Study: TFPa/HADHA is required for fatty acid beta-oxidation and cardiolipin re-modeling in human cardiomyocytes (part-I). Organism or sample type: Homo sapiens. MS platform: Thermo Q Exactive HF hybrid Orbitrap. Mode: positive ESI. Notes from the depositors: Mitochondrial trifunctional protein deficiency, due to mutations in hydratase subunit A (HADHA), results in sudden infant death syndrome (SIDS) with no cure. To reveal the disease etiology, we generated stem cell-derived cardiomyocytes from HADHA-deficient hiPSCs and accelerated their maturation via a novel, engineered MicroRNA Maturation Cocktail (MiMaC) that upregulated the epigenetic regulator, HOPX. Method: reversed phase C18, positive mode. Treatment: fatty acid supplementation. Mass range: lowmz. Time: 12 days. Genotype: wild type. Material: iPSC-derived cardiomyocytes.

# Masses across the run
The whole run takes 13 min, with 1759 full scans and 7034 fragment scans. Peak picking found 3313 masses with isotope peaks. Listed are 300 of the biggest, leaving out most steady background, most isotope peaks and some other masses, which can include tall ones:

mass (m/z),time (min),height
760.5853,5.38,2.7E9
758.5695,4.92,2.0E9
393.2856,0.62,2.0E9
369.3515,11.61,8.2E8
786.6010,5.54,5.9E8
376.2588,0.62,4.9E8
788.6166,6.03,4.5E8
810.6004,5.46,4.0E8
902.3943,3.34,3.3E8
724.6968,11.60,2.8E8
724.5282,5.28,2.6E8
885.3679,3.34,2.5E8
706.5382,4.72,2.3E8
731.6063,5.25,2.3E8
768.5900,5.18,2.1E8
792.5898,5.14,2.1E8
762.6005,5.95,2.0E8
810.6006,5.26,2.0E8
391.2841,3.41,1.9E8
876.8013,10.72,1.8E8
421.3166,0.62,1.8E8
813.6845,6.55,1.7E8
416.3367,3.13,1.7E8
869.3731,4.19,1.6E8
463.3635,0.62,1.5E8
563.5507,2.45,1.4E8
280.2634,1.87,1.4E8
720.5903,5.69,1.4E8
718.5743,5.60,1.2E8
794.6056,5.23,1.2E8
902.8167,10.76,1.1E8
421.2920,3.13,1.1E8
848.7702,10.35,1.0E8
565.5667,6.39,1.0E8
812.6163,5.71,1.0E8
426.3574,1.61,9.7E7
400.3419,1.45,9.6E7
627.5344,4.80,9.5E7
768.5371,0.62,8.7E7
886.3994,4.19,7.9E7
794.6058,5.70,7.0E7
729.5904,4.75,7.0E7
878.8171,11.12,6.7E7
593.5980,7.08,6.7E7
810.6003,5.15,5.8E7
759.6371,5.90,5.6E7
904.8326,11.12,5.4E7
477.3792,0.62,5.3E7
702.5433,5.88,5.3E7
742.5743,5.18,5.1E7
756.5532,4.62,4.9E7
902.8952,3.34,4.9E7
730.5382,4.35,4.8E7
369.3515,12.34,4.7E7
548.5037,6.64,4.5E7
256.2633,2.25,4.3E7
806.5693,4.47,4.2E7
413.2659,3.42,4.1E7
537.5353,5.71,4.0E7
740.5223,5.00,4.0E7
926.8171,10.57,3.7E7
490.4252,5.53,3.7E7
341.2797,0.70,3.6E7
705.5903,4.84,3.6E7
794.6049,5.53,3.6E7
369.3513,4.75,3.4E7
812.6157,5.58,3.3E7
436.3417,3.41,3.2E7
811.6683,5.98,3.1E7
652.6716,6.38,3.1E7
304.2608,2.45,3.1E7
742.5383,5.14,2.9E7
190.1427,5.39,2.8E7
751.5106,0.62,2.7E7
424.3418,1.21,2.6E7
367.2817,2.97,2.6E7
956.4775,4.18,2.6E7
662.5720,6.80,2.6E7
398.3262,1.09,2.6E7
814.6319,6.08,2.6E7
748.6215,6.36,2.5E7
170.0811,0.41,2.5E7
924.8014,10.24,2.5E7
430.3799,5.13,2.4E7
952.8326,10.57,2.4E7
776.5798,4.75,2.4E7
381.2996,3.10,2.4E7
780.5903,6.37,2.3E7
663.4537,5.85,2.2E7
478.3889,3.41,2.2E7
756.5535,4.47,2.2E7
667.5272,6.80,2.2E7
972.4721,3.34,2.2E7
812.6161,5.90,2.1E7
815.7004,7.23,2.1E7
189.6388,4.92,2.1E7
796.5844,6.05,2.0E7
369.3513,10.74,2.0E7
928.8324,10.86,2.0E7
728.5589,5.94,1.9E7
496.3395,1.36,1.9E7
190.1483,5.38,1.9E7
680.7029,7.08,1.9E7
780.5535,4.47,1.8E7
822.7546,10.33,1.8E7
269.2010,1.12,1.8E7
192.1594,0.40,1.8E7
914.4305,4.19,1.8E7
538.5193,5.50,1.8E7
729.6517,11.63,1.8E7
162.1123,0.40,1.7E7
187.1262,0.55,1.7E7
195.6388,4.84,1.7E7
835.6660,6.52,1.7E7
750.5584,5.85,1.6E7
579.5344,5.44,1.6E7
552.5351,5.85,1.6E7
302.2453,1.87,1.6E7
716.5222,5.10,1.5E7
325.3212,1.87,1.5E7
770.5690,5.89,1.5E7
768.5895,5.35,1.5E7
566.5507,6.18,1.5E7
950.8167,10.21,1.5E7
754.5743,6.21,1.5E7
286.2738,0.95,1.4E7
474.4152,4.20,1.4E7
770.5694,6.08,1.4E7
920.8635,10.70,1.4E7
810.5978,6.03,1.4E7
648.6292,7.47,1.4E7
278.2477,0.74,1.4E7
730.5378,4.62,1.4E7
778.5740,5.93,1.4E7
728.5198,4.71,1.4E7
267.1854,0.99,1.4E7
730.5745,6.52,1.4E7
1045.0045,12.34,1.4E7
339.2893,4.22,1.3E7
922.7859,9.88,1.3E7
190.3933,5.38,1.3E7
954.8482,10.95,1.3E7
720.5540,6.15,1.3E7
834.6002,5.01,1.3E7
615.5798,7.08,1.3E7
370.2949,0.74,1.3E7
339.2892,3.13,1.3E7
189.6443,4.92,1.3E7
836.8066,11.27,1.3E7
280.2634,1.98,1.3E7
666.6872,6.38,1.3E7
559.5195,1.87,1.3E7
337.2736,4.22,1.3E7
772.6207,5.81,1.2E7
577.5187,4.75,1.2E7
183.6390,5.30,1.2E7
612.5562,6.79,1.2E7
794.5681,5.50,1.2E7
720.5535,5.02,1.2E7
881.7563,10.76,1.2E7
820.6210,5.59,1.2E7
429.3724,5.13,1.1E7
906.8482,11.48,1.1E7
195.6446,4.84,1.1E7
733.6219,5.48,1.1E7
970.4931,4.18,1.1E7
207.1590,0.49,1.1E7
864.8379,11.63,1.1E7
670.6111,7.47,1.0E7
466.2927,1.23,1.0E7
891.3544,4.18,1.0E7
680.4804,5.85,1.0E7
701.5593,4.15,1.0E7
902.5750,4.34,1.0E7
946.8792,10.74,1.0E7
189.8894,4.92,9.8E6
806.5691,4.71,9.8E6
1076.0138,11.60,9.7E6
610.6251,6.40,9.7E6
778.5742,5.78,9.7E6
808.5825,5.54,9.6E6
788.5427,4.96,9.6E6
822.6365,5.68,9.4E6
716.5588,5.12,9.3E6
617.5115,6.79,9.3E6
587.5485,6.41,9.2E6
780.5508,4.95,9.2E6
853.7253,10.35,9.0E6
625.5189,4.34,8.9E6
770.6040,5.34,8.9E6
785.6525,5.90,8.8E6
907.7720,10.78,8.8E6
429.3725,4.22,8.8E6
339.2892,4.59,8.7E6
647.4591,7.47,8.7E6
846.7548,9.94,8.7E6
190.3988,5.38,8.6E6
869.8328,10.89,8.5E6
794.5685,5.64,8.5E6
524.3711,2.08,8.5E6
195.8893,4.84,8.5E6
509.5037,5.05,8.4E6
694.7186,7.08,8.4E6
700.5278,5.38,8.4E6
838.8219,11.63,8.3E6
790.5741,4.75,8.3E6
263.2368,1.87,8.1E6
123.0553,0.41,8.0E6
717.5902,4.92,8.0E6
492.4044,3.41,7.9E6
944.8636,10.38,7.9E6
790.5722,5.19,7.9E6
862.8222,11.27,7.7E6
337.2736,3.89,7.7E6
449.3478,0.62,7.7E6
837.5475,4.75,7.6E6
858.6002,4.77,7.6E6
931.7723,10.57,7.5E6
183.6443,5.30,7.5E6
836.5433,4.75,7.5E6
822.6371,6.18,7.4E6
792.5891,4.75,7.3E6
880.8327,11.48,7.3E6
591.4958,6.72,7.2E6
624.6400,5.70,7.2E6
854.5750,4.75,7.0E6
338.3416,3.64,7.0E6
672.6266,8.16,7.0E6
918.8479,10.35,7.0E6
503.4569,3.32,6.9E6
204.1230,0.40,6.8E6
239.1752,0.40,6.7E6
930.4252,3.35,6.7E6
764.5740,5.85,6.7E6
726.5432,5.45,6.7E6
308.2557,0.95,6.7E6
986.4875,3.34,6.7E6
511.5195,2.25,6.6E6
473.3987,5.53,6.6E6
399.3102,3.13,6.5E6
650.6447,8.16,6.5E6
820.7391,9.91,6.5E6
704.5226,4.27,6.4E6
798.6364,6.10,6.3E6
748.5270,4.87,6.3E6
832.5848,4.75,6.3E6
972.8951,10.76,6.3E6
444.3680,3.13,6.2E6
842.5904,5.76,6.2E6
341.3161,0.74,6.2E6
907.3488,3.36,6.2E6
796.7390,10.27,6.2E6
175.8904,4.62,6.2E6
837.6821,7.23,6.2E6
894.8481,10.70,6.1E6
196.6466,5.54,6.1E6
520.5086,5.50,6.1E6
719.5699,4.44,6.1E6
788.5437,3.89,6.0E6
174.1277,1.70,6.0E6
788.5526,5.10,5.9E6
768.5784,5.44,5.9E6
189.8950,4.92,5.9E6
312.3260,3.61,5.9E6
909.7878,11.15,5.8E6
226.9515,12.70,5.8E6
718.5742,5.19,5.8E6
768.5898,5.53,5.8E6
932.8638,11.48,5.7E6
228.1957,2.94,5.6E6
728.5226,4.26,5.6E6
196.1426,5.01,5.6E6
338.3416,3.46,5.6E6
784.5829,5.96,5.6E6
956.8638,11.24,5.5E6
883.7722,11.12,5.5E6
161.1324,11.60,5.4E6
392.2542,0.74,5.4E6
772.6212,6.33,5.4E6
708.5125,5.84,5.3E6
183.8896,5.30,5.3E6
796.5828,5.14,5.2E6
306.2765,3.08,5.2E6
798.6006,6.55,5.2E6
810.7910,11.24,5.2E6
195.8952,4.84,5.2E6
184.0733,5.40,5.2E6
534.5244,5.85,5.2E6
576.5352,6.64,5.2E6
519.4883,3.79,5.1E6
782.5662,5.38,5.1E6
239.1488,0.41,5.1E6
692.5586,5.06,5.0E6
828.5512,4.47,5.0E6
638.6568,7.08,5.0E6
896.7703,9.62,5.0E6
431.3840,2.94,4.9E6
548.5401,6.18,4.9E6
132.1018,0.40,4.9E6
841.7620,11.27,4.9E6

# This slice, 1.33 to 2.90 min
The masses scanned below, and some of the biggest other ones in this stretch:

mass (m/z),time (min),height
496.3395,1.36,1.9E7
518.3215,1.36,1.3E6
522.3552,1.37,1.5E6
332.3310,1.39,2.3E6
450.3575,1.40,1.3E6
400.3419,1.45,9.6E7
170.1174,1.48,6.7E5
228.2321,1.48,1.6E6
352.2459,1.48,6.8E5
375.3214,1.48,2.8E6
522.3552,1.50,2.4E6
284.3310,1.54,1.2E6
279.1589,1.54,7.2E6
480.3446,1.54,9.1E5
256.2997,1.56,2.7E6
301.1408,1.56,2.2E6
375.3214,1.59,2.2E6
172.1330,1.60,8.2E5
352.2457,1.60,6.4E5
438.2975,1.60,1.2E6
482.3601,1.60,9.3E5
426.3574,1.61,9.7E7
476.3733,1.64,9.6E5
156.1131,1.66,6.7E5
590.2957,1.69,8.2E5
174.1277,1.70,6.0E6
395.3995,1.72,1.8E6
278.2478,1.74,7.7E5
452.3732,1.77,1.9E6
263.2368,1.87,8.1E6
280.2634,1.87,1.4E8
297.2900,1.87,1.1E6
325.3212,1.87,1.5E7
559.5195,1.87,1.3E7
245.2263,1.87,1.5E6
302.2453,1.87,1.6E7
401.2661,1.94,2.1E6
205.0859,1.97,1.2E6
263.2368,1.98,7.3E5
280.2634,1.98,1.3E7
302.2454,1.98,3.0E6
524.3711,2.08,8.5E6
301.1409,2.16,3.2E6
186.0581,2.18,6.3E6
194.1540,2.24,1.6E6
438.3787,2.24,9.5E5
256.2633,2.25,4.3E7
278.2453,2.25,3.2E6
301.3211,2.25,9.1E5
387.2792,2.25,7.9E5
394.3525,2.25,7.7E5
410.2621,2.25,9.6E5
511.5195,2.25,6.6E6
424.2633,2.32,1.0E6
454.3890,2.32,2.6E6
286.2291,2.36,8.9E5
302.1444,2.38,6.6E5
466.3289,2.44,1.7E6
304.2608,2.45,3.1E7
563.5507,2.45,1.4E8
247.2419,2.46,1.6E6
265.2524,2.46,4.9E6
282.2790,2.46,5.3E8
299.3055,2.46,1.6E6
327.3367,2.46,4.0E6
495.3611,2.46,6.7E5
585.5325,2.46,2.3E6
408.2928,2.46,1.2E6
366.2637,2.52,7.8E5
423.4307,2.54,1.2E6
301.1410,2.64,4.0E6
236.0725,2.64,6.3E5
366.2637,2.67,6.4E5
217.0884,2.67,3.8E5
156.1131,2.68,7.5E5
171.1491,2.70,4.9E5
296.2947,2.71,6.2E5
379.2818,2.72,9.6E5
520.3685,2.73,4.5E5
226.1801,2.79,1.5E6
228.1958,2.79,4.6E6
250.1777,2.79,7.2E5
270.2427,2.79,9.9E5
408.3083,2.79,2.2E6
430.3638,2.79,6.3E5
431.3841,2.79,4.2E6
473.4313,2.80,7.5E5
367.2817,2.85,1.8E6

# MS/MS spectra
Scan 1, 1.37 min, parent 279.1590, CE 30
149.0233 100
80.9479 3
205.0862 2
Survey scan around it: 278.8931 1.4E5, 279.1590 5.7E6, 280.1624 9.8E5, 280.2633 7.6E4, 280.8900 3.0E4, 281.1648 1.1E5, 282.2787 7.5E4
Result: Likely formula C16H22O4 ([M+H]+, ion C16H23O4+). Estimated probability 0.77.
Peak formulas, by exact mass: 149.0233: C8H5O3+
Chance of each structure for C16H22O4 [M+H]+: Dibutyl phthalate, CCCCOC(=O)c1ccccc1C(=O)OCCCC 38% | not listed 62%

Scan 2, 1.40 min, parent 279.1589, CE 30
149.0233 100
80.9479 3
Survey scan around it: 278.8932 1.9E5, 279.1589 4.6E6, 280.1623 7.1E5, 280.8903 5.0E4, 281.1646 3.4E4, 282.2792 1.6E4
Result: Likely formula C16H22O4 ([M+H]+, ion C16H23O4+). Estimated probability 0.77. Class: Benzene and substituted derivatives.
Peak formulas, by exact mass: 149.0233: C8H5O3+
Chance of each structure for C16H22O4 [M+H]+: Dibutyl phthalate, CCCCOC(=O)c1ccccc1C(=O)OCCCC 38% | not listed 62%

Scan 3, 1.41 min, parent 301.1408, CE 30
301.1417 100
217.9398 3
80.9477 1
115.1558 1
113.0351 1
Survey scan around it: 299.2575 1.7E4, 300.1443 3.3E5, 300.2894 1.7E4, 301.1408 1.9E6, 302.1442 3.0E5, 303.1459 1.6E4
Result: The ion is C16H22NaO4+. This ion alone may not settle the call.

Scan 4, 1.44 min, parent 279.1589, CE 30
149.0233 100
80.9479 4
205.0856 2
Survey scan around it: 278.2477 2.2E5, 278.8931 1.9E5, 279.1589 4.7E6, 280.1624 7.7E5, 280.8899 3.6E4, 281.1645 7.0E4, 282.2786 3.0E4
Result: Likely formula C16H22O4 ([M+H]+, ion C16H23O4+). Estimated probability 0.72.
Peak formulas, by exact mass: 149.0233: C8H5O3+
Chance of each structure for C16H22O4 [M+H]+: Dibutyl phthalate, CCCCOC(=O)c1ccccc1C(=O)OCCCC 39% | Diisobutyl phthalate, CC(C)COC(=O)c1ccccc1C(=O)OCC(C)C 4% | Octyl hydrogen phthalate, CCCCCCCCOC(=O)c1ccccc1C(=O)O 3% | not listed 54%

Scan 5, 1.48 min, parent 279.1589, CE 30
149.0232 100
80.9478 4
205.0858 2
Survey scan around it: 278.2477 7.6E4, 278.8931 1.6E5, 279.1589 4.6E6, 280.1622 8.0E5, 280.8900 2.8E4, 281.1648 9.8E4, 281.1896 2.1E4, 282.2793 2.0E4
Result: Likely formula C16H22O4 ([M+H]+, ion C16H23O4+). Estimated probability 0.77. Class: Benzene and substituted derivatives.
Peak formulas, by exact mass: 149.0232: C8H5O3+
Chance of each structure for C16H22O4 [M+H]+: Dibutyl phthalate, CCCCOC(=O)c1ccccc1C(=O)OCCCC 39% | Diisobutyl phthalate, CC(C)COC(=O)c1ccccc1C(=O)OCC(C)C 4% | Octyl hydrogen phthalate, CCCCCCCCOC(=O)c1ccccc1C(=O)O 3% | not listed 54%

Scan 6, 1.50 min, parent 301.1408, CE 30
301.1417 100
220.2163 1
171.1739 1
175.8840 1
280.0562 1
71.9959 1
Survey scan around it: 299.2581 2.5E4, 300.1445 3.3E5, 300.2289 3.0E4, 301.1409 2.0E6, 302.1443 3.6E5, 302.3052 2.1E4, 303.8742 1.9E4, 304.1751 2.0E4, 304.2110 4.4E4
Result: The ion is C16H22NaO4+. This ion alone may not settle the call.

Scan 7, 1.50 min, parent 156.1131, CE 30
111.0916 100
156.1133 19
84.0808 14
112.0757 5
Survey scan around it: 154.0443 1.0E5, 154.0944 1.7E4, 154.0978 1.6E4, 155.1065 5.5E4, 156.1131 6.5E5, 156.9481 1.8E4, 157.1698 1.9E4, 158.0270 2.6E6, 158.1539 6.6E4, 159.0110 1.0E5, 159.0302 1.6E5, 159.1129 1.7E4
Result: Likely formula C7H13N3O ([M+H]+, ion C7H14N3O+). Estimated probability 0.71. Class: Carboxylic acids and derivatives.
Peak formulas, by exact mass: 156.1133: C7H14N3O+ precursor | 112.0757: C6H10NO+ (loss of CH4N2) | 111.0916: C6H11N2+ (loss of CH3NO) | 84.0808: C5H10N+ (loss of C2H4N2O)

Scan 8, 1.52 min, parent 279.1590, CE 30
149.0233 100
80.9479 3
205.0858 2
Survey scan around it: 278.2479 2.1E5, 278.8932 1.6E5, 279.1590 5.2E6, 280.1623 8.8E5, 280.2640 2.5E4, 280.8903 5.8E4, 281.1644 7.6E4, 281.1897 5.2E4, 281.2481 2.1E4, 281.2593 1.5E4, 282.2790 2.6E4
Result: Tentatively Dibutyl phthalate, CCCCOC(=O)c1ccccc1C(=O)OCCCC or a related isomer (C16H22O4, [M+H]+). Estimated probability 0.54. Class: Benzene and substituted derivatives.
Peak formulas, by exact mass: 149.0233: C8H5O3+
Chance of each structure for C16H22O4 [M+H]+: Dibutyl phthalate, CCCCOC(=O)c1ccccc1C(=O)OCCCC 38% | Diisobutyl phthalate, CC(C)COC(=O)c1ccccc1C(=O)OCC(C)C 4% | Octyl hydrogen phthalate, CCCCCCCCOC(=O)c1ccccc1C(=O)O 3% | not listed 55%

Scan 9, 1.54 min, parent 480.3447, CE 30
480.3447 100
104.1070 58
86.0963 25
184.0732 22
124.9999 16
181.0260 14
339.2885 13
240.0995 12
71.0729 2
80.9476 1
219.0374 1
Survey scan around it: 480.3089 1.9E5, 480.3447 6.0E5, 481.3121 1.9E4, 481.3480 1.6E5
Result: Likely formula C24H50NO6P ([M+H]+, ion C24H51NO6P+). Estimated probability 0.96. Class: Glycerophospholipids.
Peak formulas, by exact mass: 480.3447: C24H51NO6P+ precursor | 339.2885: C21H39O3+ | 240.0995: C8H19NO5P+ | 184.0732: C5H15NO4P+ | 181.0260: C5H10O5P+ | 124.9999: C2H6O4P+ | 104.1070: C5H14NO+ | 86.0963: C5H12N+

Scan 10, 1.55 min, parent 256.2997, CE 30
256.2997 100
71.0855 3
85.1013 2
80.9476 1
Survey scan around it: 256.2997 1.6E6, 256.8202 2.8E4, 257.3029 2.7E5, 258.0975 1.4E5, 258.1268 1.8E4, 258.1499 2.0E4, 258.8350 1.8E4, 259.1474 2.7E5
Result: The ion is C17H38N+. Estimated probability 0.99.
Peak formulas, by exact mass: 256.2997: C17H38N+ precursor | 85.1013: C6H13+ | 71.0855: C5H11+

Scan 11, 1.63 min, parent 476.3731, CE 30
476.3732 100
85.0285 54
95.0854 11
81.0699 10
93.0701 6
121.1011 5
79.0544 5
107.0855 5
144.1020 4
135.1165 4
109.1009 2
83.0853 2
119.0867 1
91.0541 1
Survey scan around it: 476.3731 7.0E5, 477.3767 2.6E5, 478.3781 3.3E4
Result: The ion is C29H50NO4+. Estimated probability 1.00. Class: Fatty Acyls.
Peak formulas, by exact mass: 476.3732: C29H50NO4+ precursor | 144.1020: C7H14NO2+ | 135.1165: C10H15+ | 121.1011: C9H13+ | 109.1009: C8H13+ | 107.0855: C8H11+ | 95.0854: C7H11+ | 93.0701: C7H9+ | 85.0285: C4H5O2+ | 81.0699: C6H9+ | 79.0544: C6H7+

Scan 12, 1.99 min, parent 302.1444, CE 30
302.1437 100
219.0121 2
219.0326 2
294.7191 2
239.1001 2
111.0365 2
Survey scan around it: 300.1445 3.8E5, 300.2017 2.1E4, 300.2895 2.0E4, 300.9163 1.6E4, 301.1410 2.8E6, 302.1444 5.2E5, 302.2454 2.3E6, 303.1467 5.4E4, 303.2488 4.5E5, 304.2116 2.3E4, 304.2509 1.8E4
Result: Best ion formula, uncertain: C16H22NaO4+. What was isolated is the M+1 isotope of that ion. The spectrum may be mixed.

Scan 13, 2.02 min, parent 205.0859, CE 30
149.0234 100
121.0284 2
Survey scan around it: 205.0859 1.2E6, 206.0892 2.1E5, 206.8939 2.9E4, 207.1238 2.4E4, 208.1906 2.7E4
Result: The ion is C12H13O3+. Possibly formed in the source. Estimated probability 0.99.
Peak formulas, by exact mass: 149.0234: C8H5O3+ (loss of C4H8)

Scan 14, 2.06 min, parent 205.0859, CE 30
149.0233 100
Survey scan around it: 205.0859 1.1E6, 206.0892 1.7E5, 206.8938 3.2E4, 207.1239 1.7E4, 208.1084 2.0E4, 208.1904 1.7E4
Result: The ion is C12H13O3+. Possibly formed in the source. Estimated probability 0.99.
Peak formulas, by exact mass: 149.0233: C8H5O3+ (loss of C4H8)

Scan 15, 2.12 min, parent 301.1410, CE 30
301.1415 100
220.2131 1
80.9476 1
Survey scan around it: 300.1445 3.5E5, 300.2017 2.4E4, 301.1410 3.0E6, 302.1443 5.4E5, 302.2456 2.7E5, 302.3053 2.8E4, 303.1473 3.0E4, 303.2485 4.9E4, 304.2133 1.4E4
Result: The ion is C16H22NaO4+. A better scan would help confirm this.

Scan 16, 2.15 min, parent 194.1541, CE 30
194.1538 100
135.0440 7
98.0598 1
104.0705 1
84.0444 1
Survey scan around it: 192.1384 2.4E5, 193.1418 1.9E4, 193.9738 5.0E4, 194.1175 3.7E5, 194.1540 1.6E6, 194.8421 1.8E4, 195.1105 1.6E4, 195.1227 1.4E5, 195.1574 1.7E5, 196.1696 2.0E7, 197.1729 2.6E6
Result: Best ion formula, uncertain: C12H20NO+. This spectrum alone may not be enough to confirm it.

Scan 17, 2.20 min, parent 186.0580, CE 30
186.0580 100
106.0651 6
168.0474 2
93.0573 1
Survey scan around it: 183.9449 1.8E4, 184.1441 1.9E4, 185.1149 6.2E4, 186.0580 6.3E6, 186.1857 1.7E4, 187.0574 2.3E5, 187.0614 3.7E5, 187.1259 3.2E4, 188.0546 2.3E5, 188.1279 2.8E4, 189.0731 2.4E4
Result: Best ion formula, uncertain: C8H12NO2S+. This spectrum alone may not be enough to confirm it. Estimated probability 0.68.
Peak formulas, by exact mass: 186.0580: C8H12NO2S+ precursor | 168.0474: C8H10NOS+ (loss of H2O) | 106.0651: C7H8N+ (loss of CH4O2S) | 93.0573: C6H7N+•

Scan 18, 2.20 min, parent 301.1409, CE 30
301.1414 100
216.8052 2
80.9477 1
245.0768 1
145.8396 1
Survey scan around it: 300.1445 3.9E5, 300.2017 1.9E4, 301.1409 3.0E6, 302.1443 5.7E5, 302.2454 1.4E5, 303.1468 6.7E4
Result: The ion is C16H22NaO4+. A better scan would help confirm this.

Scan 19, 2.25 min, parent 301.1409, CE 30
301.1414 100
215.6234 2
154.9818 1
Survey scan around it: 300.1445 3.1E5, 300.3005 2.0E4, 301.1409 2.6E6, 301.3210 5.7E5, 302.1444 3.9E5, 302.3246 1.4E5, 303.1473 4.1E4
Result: The ion is C16H22NaO4+. A better scan would help confirm this.

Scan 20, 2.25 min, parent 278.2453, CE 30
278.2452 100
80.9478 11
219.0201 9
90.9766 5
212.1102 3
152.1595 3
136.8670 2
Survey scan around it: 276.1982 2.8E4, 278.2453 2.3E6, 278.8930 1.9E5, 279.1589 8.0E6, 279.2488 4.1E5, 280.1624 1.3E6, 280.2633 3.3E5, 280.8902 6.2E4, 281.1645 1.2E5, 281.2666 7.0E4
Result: The ion is C16H33NNaO+. This ion alone may not settle the call.

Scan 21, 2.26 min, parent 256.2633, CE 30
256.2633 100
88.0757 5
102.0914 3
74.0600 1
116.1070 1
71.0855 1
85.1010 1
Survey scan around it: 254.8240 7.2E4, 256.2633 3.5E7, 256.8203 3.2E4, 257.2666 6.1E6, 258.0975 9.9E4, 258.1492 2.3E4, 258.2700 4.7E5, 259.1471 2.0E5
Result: Elutes with scan 20, and the two masses fit one molecule, C16H33NO, as [M+Na]+ there and [M+H]+ here. Level 3: C16H33NO | [M+H]+ | Palmitamide or isomer | CCCCCCCCCCCCCCCC(N)=O Branching and double-bond position are not determined by this spectrum.
Peak formulas, by exact mass: 256.2633: C16H34NO+ precursor | 116.1070: C6H14NO+ | 102.0914: C5H12NO+ | 88.0757: C4H10NO+ | 85.1010: C6H13+ | 74.0600: C3H8NO+ | 71.0855: C5H11+

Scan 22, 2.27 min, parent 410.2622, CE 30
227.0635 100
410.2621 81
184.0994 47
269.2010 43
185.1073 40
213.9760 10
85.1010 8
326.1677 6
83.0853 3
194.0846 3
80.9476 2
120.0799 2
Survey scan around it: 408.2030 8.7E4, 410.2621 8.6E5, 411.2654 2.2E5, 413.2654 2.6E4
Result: Best ion formula, uncertain: C25H36N3S+. Estimated probability 0.69.
Peak formulas, by exact mass: 410.2621: C25H36N3S+ precursor | 326.1677: C19H24N3S+ (loss of C6H12) | 269.2010: C18H25N2+ | 227.0635: C13H11N2S+ | 185.1073: C12H13N2+ | 184.0994: C12H12N2+• | 85.1010: C6H13+

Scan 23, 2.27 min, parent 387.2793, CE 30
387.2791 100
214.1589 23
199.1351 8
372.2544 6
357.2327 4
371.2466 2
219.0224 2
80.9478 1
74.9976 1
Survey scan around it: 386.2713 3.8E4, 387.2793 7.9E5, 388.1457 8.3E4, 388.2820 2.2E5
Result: Tentatively CC1=CC(C)(C)Nc2ccc(C(C)(C)c3ccc4c(c3)C(C)=CC(C)(C)N4)cc21 (C27H34N2, [M+H]+). Estimated probability 0.52.
Peak formulas, by exact mass: 387.2791: C27H35N2+ precursor | 357.2327: C25H29N2+ (loss of C2H6) | 214.1589: C15H20N+ | 199.1351: C14H17N+•
Chance of each structure for C27H34N2 [M+H]+: CC1=CC(C)(C)Nc2ccc(C(C)(C)c3ccc4c(c3)C(C)=CC(C)(C)N4)cc21 52% | CC(C)(c1ccc2c3c1CCCN3CCC2)c1ccc2c3c1CCCN3CCC2 6% | CC1=CC(C)(C)Nc2cc(C(C)(C)c3ccc4c(c3)NC(C)(C)C=C4C)ccc21 4% | not listed 38%

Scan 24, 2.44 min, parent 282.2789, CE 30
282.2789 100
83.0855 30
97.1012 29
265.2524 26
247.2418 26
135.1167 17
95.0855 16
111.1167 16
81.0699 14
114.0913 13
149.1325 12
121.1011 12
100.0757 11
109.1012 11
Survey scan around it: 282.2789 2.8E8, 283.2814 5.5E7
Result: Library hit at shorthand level: FA 18:1 amide | C18H35NO | [M+H]+.
Peak formulas, by exact mass: 282.2789: C18H36NO+ precursor | 265.2524: C18H33O+ (loss of NH3) | 247.2418: C18H31+ (loss of H2O + NH3) | 149.1325: C11H17+ | 135.1167: C10H15+ | 121.1011: C9H13+ | 114.0913: C6H12NO+ | 111.1167: C8H15+ | 109.1012: C8H13+ | 100.0757: C5H10NO+ | 97.1012: C7H13+ | 95.0855: C7H11+ | 83.0855: C6H11+ | 81.0699: C6H9+

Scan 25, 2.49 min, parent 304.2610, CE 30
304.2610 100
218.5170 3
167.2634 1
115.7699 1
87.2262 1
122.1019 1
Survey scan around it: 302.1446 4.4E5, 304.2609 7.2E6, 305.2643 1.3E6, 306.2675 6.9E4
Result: Elutes with scan 24, and together they fit one molecule, C18H35NO, as [M+H]+ there and [M+Na]+ here. The ion is then C18H35NNaO+.

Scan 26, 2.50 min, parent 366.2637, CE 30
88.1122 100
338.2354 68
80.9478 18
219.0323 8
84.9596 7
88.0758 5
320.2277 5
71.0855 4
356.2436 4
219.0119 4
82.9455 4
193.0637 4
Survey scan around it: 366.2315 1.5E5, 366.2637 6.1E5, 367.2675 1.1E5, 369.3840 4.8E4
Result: The ion is C21H36NO4+. A better scan would help confirm this. Estimated probability 0.90.
Peak formulas, by exact mass: 88.1122: C5H14N+ | 88.0758: C4H10NO+ | 71.0855: C5H11+

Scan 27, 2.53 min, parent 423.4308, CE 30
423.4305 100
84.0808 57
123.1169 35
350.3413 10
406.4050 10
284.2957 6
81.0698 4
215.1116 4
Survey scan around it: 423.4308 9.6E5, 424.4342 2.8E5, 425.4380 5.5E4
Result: [M+H]+ of C27H54N2O; probably N-(2,2,6,6-tetramethylpiperidin-4-yl)octadecanamide, CCCCCCCCCCCCCCCCCC(=O)NC1CC(C)(C)NC(C)(C)C1 or a near isomer. Estimated probability 0.72. Class: Fatty Acyls.
Peak formulas, by exact mass: 423.4305: C27H55N2O+ precursor | 406.4050: C27H52NO+ (loss of NH3) | 350.3413: C23H44NO+ (loss of C4H11N) | 284.2957: C18H38NO+ | 123.1169: C9H15+ | 84.0808: C5H10N+ | 81.0698: C6H9+

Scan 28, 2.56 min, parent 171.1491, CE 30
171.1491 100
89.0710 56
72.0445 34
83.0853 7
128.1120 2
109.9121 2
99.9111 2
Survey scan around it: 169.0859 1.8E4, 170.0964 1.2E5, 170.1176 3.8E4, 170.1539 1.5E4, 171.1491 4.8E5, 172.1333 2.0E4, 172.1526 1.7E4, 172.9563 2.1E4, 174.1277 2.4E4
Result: Likely formula C9H18N2O ([M+H]+, ion C9H19N2O+). Estimated probability 0.90.
Peak formulas, by exact mass: 171.1491: C9H19N2O+ precursor | 89.0710: C3H9N2O+ (loss of C6H10) | 83.0853: C6H11+ (loss of C3H8N2O) | 72.0445: C3H6NO+ (loss of C6H13N)
Chance of each structure for C9H18N2O [M+H]+: 3-Cyclohexyl-1,1-dimethylurea, CN(C)C(=O)NC1CCCCC1 23% | not listed 77%

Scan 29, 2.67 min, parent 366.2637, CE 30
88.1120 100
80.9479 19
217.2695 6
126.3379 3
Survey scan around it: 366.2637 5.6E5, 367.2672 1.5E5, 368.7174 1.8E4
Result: Best ion formula, uncertain: C21H36NO4+. Estimated probability 0.55.
Peak formulas, by exact mass: 88.1120: C5H14N+

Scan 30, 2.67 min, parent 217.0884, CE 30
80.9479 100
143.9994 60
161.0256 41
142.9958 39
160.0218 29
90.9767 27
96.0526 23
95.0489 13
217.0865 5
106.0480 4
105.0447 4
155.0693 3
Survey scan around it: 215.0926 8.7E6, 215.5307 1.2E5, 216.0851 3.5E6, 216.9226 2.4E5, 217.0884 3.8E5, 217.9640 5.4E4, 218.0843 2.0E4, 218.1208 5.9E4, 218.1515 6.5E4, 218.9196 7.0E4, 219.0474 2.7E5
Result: Neutral losses: C4H8 to 161.0256. By mass alone: 95.0489 C6H7O+. Formula: undetermined. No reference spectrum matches.

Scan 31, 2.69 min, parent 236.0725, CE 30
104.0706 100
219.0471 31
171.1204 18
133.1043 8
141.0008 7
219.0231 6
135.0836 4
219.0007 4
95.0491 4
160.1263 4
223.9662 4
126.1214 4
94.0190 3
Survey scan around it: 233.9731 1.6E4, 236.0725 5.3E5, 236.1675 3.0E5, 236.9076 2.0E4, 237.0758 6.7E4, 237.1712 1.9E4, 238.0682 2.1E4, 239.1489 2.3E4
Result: Neutral losses: NH3 to 219.0471. By mass alone: 104.0706 C4H10NO2+. Formula: undetermined. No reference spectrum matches.

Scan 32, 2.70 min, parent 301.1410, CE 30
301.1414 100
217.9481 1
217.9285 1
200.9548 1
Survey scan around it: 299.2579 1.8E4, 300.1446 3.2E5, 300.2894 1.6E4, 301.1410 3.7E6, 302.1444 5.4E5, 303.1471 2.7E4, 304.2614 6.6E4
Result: Best ion formula, uncertain: C16H22NaO4+. A better scan would help confirm this.

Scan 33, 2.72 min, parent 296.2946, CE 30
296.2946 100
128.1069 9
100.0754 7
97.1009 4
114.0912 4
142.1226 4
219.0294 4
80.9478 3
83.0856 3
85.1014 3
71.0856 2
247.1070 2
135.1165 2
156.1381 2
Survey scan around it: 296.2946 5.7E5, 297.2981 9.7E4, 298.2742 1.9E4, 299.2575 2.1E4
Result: The ion is C19H38NO+. Estimated probability 0.99.
Peak formulas, by exact mass: 296.2946: C19H38NO+ precursor | 156.1381: C9H18NO+ | 142.1226: C8H16NO+ | 135.1165: C10H15+ | 128.1069: C7H14NO+ | 114.0912: C6H12NO+ | 100.0754: C5H10NO+ | 97.1009: C7H13+ | 85.1014: C6H13+ | 83.0856: C6H11+ | 71.0856: C5H11+

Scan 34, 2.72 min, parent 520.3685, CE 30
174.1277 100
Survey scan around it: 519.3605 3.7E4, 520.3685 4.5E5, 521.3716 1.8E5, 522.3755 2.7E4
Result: Best ion formula, uncertain: C36H46N3+. A better scan would help confirm this. Estimated probability 0.70.
Peak formulas, by exact mass: 174.1277: C12H16N+

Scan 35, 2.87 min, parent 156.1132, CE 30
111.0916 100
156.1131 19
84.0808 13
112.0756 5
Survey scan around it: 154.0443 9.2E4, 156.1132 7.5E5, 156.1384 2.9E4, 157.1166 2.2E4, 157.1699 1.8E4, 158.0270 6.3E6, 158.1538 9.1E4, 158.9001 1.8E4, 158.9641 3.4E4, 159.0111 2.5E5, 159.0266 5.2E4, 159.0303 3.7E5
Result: Likely formula C7H13N3O ([M+H]+, ion C7H14N3O+). Estimated probability 0.71. Class: Carboxylic acids and derivatives.
Peak formulas, by exact mass: 156.1131: C7H14N3O+ precursor | 112.0756: C6H10NO+ (loss of CH4N2) | 111.0916: C6H11N2+ (loss of CH3NO) | 84.0808: C5H10N+ (loss of C2H4N2O)

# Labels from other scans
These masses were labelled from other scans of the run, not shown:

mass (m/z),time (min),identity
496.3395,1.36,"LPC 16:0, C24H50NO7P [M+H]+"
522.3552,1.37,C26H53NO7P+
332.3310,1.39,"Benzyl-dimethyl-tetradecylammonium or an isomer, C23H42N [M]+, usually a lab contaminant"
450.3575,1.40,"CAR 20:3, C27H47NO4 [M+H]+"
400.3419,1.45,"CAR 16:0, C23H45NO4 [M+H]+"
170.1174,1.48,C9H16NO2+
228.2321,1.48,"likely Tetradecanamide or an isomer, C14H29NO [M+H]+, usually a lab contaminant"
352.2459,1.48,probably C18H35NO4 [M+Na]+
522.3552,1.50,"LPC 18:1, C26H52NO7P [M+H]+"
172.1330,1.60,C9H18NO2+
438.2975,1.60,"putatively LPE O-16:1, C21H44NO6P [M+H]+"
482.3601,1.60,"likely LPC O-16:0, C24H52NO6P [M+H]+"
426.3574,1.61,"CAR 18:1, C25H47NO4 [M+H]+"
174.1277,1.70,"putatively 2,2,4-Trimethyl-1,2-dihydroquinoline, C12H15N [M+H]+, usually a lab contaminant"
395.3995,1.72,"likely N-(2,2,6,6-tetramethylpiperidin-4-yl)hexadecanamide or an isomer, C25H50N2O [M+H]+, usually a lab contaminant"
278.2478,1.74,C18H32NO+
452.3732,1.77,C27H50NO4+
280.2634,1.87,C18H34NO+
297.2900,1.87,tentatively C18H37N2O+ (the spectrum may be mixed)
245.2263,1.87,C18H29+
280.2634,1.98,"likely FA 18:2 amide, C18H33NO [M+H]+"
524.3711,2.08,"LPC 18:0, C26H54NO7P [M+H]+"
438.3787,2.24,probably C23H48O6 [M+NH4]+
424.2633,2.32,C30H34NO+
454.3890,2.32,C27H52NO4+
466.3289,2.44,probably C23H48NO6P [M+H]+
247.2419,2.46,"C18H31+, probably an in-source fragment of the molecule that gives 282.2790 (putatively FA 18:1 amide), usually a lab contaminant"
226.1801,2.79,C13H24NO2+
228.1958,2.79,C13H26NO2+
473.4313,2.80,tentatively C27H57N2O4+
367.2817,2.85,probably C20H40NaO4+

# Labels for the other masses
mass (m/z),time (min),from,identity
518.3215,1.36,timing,probably [M+Na]+ of the molecule that gives 496.3395 (LPC 16:0)
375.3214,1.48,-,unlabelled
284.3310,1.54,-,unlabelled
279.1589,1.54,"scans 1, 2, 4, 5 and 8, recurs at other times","tentatively Dibutyl phthalate or an isomer, C16H22O4 [M+H]+, usually a lab contaminant (perhaps background, or a peak's tail)"
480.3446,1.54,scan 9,probably C24H50NO6P [M+H]+
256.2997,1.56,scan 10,C17H38N+
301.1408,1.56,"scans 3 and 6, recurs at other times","probably C16H22NaO4+ (perhaps background, or a peak's tail)"
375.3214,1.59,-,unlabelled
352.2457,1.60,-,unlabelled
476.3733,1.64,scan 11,C29H50NO4+
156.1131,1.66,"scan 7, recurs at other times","probably C7H13N3O [M+H]+ (perhaps background, or a peak's tail)"
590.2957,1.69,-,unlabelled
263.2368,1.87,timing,probably [M+H-NH3]+ of the molecule that gives 280.2634 (C18H33NO)
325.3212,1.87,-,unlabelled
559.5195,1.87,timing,probably [2M+H]+ of the molecule that gives 280.2634 (C18H33NO)
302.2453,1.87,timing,probably [M+Na]+ of the molecule that gives 280.2634 (C18H33NO)
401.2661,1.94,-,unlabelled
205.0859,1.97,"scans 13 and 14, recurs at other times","C12H13O3+ (perhaps background, or a peak's tail)"
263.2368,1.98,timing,probably [M+H-NH3]+ of the molecule that gives 280.2634 (likely FA 18:2 amide)
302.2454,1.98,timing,probably [M+Na]+ of the molecule that gives 280.2634 (likely FA 18:2 amide)
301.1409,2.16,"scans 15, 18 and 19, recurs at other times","probably C16H22NaO4+ (perhaps background, or a peak's tail)"
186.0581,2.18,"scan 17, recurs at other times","tentatively C8H12NO2S+ (perhaps background, or a peak's tail)"
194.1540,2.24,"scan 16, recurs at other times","tentatively C12H20NO+ (perhaps background, or a peak's tail)"
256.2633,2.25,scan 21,"tentatively Palmitamide or an isomer, C16H33NO [M+H]+, usually a lab contaminant"
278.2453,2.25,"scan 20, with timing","probably [M+Na]+ of the molecule that gives 256.2633 (tentatively Palmitamide or an isomer), usually a lab contaminant"
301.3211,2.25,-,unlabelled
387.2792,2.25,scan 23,"tentatively CC1=CC(C)(C)Nc2ccc(C(C)(C)c3ccc4c(c3)C(C)=CC(C)(C)N4)cc21, C27H34N2 [M+H]+, usually a lab contaminant"
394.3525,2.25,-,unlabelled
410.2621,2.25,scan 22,tentatively C25H36N3S+
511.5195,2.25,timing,"probably [2M+H]+ of the molecule that gives 256.2633 (tentatively Palmitamide or an isomer), usually a lab contaminant"
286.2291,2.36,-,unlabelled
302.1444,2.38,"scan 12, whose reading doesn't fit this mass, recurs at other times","unlabelled (perhaps background, or a peak's tail)"
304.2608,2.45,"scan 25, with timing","probably [M+Na]+ of the molecule that gives 282.2790 (putatively FA 18:1 amide), usually a lab contaminant"
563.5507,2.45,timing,"probably [2M+H]+ of the molecule that gives 282.2790 (putatively FA 18:1 amide), usually a lab contaminant"
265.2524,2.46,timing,"probably [M+H-NH3]+ of the molecule that gives 282.2790 (putatively FA 18:1 amide), usually a lab contaminant"
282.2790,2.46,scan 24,"putatively FA 18:1 amide, C18H35NO [M+H]+, usually a lab contaminant"
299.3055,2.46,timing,"probably [M+NH4]+ of the molecule that gives 282.2790 (putatively FA 18:1 amide), usually a lab contaminant"
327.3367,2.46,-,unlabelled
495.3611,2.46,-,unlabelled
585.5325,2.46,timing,"probably [2M+Na]+ of the molecule that gives 282.2790 (putatively FA 18:1 amide), usually a lab contaminant"
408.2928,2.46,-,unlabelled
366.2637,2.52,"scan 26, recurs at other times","probably C21H36NO4+ (perhaps background, or a peak's tail)"
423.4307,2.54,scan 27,"likely N-(2,2,6,6-tetramethylpiperidin-4-yl)octadecanamide or an isomer, C27H54N2O [M+H]+, usually a lab contaminant"
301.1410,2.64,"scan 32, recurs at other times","tentatively C16H22NaO4+ (perhaps background, or a peak's tail)"
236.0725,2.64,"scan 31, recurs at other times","unlabelled (perhaps background, or a peak's tail)"
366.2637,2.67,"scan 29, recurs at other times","tentatively C21H36NO4+ (perhaps background, or a peak's tail)"
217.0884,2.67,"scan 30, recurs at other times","unlabelled (perhaps background, or a peak's tail)"
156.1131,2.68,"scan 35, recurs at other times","probably C7H13N3O [M+H]+ (perhaps background, or a peak's tail)"
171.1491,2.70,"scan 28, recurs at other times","probably C9H18N2O [M+H]+ (perhaps background, or a peak's tail)"
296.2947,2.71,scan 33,C19H38NO+
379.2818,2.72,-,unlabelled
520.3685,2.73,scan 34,tentatively C36H46N3+
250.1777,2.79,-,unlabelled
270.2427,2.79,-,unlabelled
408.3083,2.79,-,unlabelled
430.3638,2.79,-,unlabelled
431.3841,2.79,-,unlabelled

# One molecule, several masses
- At 1.36 min, 2 masses probably come from one molecule, LPC 16:0 (C24H50NO7P): 496.3395 [M+H]+ and 518.3215 [M+Na]+.
- At 1.87 min, 4 masses probably come from one molecule, C18H33NO: 280.2634 [M+H]+, 302.2453 [M+Na]+, 559.5195 [2M+H]+ and 263.2368 [M+H-NH3]+.
- At 1.98 min, 3 masses probably come from one molecule, likely FA 18:2 amide (C18H33NO): 280.2634 [M+H]+, 302.2454 [M+Na]+ and 263.2368 [M+H-NH3]+.
- At 2.25 min, 3 masses probably come from one molecule, tentatively Palmitamide or an isomer (C16H33NO), usually a lab contaminant: 256.2633 [M+H]+, 278.2453 [M+Na]+ and 511.5195 [2M+H]+.
- At 2.46 min, 7 masses probably come from one molecule, putatively FA 18:1 amide (C18H35NO), usually a lab contaminant: 282.2790 [M+H]+, 304.2608 [M+Na]+, 299.3055 [M+NH4]+, 563.5507 [2M+H]+, 585.5325 [2M+Na]+, 265.2524 [M+H-NH3]+ and 247.2419 fragment.